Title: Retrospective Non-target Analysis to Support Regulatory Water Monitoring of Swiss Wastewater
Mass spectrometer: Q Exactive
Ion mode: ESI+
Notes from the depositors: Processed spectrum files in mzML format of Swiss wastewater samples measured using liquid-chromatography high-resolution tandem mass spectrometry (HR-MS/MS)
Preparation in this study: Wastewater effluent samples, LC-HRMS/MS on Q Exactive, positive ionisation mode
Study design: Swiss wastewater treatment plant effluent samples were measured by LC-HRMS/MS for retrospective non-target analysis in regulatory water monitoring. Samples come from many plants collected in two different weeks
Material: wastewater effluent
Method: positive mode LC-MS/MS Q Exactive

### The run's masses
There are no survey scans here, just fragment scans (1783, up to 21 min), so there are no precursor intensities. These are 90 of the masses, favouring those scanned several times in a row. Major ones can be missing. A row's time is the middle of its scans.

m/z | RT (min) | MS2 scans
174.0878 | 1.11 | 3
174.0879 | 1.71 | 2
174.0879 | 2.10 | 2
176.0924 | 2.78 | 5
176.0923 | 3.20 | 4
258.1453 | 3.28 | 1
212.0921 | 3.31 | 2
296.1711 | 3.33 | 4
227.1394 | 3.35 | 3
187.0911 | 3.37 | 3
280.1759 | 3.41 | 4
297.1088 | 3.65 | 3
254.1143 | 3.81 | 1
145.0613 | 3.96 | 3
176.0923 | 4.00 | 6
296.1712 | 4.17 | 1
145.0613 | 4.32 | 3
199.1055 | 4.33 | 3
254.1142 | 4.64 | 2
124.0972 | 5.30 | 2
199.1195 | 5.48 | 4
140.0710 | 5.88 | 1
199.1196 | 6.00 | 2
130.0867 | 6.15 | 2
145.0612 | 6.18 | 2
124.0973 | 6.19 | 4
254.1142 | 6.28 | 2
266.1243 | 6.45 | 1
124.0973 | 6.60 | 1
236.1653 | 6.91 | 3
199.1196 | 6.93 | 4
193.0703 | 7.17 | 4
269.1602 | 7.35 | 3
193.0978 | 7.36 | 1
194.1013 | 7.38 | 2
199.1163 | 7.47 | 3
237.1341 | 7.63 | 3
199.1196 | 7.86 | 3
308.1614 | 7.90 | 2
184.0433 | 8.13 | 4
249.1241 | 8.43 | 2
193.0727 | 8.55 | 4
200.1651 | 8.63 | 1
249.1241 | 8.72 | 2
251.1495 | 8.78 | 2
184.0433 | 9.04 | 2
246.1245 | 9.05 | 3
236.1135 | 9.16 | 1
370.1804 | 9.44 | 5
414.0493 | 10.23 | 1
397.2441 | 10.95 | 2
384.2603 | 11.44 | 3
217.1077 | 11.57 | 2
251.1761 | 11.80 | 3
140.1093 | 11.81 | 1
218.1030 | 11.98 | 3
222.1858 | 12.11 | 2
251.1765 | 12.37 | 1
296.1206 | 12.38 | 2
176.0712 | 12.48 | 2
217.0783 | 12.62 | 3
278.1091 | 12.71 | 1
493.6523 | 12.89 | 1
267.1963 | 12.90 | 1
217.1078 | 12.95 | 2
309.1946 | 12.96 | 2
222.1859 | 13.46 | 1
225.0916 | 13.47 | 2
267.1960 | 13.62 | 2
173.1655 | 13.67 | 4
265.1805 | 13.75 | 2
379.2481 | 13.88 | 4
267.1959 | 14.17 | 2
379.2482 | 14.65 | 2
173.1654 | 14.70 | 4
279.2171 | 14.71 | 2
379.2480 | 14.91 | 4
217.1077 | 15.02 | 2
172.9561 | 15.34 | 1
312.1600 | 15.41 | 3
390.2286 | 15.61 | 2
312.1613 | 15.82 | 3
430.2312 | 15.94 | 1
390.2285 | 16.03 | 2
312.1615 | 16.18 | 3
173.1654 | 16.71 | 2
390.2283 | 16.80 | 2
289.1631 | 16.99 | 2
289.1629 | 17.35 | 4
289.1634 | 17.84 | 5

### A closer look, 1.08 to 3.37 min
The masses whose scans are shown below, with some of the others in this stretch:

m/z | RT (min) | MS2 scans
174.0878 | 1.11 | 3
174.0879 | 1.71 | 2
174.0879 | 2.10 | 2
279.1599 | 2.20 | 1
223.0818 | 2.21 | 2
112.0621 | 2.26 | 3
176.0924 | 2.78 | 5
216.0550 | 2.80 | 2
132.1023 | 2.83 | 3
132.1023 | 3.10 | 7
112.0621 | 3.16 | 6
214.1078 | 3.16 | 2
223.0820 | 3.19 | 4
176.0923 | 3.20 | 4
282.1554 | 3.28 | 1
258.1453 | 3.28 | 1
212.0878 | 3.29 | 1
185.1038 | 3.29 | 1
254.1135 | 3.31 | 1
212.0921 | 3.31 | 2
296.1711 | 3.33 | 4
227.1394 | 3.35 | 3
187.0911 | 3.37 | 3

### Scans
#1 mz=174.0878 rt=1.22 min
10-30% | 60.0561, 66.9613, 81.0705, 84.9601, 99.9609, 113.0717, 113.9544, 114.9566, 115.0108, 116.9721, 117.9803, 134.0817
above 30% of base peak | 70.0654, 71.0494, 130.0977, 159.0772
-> Ion formula probably C6H12N3O3+. Confidence 0.71.
Annotated peaks: m/z 70.0654 C4H8N+ | m/z 71.0494 C4H7O+ | m/z 113.0717 C5H9N2O+ (CH3NO2 lost) | m/z 130.0977 C5H12N3O+ (CO2 lost) | m/z 134.0817 C5H12NO3+ (CN2 lost)
Candidates for C6H11N3O3 [M+H]+, with the chance of each: 2-oxoarginine, N=C(N)NCCCC(=O)C(=O)O, p=33% | something else, p=67%

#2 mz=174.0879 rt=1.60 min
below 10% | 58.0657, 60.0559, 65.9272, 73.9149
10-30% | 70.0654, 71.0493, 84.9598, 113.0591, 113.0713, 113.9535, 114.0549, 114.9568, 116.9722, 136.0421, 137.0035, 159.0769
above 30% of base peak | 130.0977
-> Ion formula probably C6H12N3O3+. Confidence 0.71.
Annotated peaks: m/z 58.0657 C3H8N+ | m/z 70.0654 C4H8N+ | m/z 71.0493 C4H7O+ | m/z 113.0713 C5H9N2O+ (CH3NO2 lost) | m/z 114.0549 C5H8NO2+ (CH4N2O lost) | m/z 130.0977 C5H12N3O+ (CO2 lost)
Candidates for C6H11N3O3 [M+H]+, with the chance of each: 2-oxoarginine, N=C(N)NCCCC(=O)C(=O)O, p=33% | something else, p=67%

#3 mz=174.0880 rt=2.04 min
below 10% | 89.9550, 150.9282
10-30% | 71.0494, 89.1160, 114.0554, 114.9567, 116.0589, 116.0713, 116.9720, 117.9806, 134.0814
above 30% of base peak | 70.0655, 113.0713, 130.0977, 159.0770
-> Ion formula probably C6H12N3O3+. Confidence 0.71.
Annotated peaks: m/z 70.0655 C4H8N+ | m/z 71.0494 C4H7O+ | m/z 113.0713 C5H9N2O+ (CH3NO2 lost) | m/z 114.0554 C5H8NO2+ (CH4N2O lost) | m/z 116.0713 C5H10NO2+ (CH2N2O lost) | m/z 130.0977 C5H12N3O+ (CO2 lost) | m/z 134.0814 C5H12NO3+ (CN2 lost)
Candidates for C6H11N3O3 [M+H]+, with the chance of each: 2-oxoarginine, N=C(N)NCCCC(=O)C(=O)O, p=33% | something else, p=67%

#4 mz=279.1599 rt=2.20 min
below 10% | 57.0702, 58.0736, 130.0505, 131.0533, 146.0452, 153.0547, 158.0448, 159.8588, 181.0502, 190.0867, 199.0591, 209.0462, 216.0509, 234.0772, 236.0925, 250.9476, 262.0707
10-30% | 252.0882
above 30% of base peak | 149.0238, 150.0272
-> Ion C16H23O4+, likely [M+H]+ of C16H22O4; structure open. Much of the strong signal is not assigned to this ion.

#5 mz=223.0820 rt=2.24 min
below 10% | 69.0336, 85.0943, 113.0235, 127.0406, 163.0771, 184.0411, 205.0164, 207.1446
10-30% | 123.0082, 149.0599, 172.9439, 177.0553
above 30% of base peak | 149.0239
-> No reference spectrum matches. No formula scored well. By mass alone: 69.0336 C4H5O+.

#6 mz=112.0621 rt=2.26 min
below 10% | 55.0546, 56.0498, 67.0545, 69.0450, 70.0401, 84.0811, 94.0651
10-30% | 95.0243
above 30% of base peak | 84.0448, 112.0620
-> Ion formula C3H6N5+; adduct and structure open.

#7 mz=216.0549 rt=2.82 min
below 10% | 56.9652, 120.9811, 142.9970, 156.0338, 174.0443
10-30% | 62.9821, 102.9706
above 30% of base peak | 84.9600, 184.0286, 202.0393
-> Reads as calcium adduct ion (CaC7H14NO4+). Confidence 0.68.

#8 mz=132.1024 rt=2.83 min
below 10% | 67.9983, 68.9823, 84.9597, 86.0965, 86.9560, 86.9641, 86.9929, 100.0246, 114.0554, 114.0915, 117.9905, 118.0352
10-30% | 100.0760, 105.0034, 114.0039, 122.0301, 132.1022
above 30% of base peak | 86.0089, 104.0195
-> Ion C6H14NO2+, likely [M+H]+ of C6H13NO2; structure open. Much of the strong signal is not assigned to this ion.

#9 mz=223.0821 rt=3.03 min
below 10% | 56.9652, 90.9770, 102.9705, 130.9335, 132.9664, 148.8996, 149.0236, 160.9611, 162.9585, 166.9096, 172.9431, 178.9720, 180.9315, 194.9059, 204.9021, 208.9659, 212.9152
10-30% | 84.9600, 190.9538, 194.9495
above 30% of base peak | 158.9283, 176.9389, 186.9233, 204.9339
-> Reads as inorganic or metal-containing ion. Confidence 0.80.

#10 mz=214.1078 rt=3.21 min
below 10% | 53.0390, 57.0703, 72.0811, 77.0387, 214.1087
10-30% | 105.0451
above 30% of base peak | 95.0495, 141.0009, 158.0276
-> Ion formula probably C10H16NO4+. This spectrum alone may not be enough to confirm it. Much of the strong signal is not assigned to this ion.

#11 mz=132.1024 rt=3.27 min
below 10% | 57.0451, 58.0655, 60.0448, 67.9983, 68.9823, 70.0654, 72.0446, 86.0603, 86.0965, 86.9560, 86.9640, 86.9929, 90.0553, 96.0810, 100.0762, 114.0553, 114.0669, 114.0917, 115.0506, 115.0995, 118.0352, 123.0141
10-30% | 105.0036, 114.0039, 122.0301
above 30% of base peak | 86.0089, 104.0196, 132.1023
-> Ion formula C6H14NO2+; adduct and structure open. Much of the strong signal is not assigned to this ion.

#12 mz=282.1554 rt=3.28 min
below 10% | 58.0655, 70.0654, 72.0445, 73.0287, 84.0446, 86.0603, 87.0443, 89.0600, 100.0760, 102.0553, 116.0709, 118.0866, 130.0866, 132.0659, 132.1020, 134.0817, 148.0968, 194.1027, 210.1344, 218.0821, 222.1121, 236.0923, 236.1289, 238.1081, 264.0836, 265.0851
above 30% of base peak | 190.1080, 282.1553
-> Ion formula probably C11H24NO7+. Confidence 0.63.
Annotated peaks: m/z 58.0655 C3H8N+ | m/z 84.0446 C4H6NO+ | m/z 86.0603 C4H8NO+ | m/z 87.0443 C4H7O2+ | m/z 89.0600 C4H9O2+ | m/z 118.0866 C5H12NO2+ | m/z 130.0866 C6H12NO2+ | m/z 132.0659 C5H10NO3+ | m/z 134.0817 C5H12NO3+ | m/z 190.1080 C8H16NO4+ (C3H8O3 lost) | m/z 194.1027 C7H16NO5+ (C4H8O2 lost) | m/z 210.1344 C8H20NO5+ (C3H4O2 lost) | m/z 282.1553 precursor

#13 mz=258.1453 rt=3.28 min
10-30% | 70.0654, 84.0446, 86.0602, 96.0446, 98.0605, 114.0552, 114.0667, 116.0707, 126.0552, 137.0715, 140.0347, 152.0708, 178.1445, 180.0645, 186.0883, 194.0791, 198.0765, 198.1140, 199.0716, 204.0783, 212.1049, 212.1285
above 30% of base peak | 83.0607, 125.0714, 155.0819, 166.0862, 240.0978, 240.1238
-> Reads as inorganic or metal-containing ion. This scan alone may not settle the call. Confidence 0.78.

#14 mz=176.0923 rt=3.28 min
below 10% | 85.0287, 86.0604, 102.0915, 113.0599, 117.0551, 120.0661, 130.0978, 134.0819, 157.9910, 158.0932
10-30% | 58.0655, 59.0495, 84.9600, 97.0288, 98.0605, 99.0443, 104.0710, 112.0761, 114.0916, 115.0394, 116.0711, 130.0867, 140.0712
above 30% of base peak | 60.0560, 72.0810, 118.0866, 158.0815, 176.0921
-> Ion C7H14NO4+, likely [M+H]+ of C7H13NO4; structure open. Confidence 0.94.
Annotated peaks: m/z 58.0655 C3H8N+ | m/z 59.0495 C3H7O+ | m/z 72.0810 C4H10N+ | m/z 85.0287 C4H5O2+ (C3H9NO2 lost) | m/z 86.0604 C4H8NO+ (C3H6O3 lost) | m/z 97.0288 C5H5O2+ | m/z 98.0605 C5H8NO+ (C2H6O3 lost) | m/z 99.0443 C5H7O2+ (C2H7NO2 lost) | m/z 102.0915 C5H12NO+ (C2H2O3 lost) | m/z 104.0710 C4H10NO2+ (C3H4O2 lost) | m/z 112.0761 C6H10NO+ (CH2O2 + H2O lost) | m/z 113.0599 C6H9O2+ (CH5NO2 lost) | m/z 114.0916 C6H12NO+ (CH2O3 lost) | m/z 115.0394 C5H7O3+ (C2H7NO lost) | m/z 116.0711 C5H10NO2+ (C2H4O2 lost) | m/z 117.0551 C5H9O3+ (C2H5NO lost) | m/z 118.0866 C5H12NO2+ (C2H2O2 lost) | m/z 120.0661 C4H10NO3+ (C3H4O lost) | m/z 130.0867 C6H12NO2+ (CH2O2 lost) | m/z 134.0819 C5H12NO3+ (C2H2O lost) | m/z 140.0712 C7H10NO2+ (2 H2O lost) | m/z 158.0815 C7H12NO3+ (H2O lost) | m/z 176.0921 precursor

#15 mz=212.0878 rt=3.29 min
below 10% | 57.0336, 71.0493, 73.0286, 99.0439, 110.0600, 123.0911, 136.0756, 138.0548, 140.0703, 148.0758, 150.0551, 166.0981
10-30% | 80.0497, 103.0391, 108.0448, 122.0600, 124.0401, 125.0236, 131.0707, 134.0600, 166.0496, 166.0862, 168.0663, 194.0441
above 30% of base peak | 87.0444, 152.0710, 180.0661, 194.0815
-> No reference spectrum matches. No formula scored well. By mass alone: 131.0707 C6H11O3+, 103.0391 C4H7O3+, 99.0439 C5H7O2+, 87.0444 C4H7O2+, 73.0286 C3H5O2+, 71.0493 C4H7O+, 57.0336 C3H5O+.

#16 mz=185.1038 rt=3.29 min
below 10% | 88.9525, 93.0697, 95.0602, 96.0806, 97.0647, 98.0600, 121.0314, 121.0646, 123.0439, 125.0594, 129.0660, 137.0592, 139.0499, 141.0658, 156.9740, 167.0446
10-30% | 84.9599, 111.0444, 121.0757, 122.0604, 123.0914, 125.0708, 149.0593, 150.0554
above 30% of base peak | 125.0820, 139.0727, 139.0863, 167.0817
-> Ion formula probably C7H13N4O2+.

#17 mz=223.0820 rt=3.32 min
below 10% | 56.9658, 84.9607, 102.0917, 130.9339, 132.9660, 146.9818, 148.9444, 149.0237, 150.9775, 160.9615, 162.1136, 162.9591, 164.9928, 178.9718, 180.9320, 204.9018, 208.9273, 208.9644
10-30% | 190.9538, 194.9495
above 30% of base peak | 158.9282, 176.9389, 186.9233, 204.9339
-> Reads as inorganic or metal-containing ion. Confidence 0.80.

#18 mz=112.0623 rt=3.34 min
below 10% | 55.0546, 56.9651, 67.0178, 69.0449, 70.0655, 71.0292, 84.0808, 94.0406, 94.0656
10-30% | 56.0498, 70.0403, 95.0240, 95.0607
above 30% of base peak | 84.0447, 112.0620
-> Ion formula C3H6N5+; adduct and structure open.

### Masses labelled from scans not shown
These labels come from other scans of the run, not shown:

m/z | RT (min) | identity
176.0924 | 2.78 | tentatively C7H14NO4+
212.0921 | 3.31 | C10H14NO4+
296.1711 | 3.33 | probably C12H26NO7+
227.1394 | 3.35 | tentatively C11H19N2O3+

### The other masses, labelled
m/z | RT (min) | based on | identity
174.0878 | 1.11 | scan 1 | tentatively C6H12N3O3+
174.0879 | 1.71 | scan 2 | tentatively C6H12N3O3+
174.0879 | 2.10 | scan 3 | tentatively C6H12N3O3+
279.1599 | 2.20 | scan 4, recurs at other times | probably C16H22O4 [M+H]+ (the spectrum may be mixed) (perhaps background, or a peak's tail)
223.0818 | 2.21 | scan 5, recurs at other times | not assigned (perhaps background, or a peak's tail)
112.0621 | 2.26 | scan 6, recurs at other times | probably C3H6N5+ (perhaps background, or a peak's tail)
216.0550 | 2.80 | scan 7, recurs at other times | probably a calcium adduct ion (perhaps background, or a peak's tail)
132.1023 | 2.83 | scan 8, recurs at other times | probably C6H13NO2 [M+H]+ (the spectrum may be mixed) (perhaps background, or a peak's tail)
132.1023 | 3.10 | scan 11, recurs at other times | probably C6H14NO2+ (the spectrum may be mixed) (perhaps background, or a peak's tail)
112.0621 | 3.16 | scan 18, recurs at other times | probably C3H6N5+ (perhaps background, or a peak's tail)
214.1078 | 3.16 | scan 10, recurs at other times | tentatively C10H16NO4+ (the spectrum may be mixed) (perhaps background, or a peak's tail)
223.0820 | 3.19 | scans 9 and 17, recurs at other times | probably an inorganic or metal-containing ion (perhaps background, or a peak's tail)
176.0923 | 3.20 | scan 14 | probably C7H13NO4 [M+H]+
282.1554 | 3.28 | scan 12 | tentatively C11H24NO7+
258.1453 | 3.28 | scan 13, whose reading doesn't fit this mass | not assigned
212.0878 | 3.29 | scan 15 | not assigned
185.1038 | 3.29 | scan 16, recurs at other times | tentatively C7H13N4O2+ (perhaps background, or a peak's tail)
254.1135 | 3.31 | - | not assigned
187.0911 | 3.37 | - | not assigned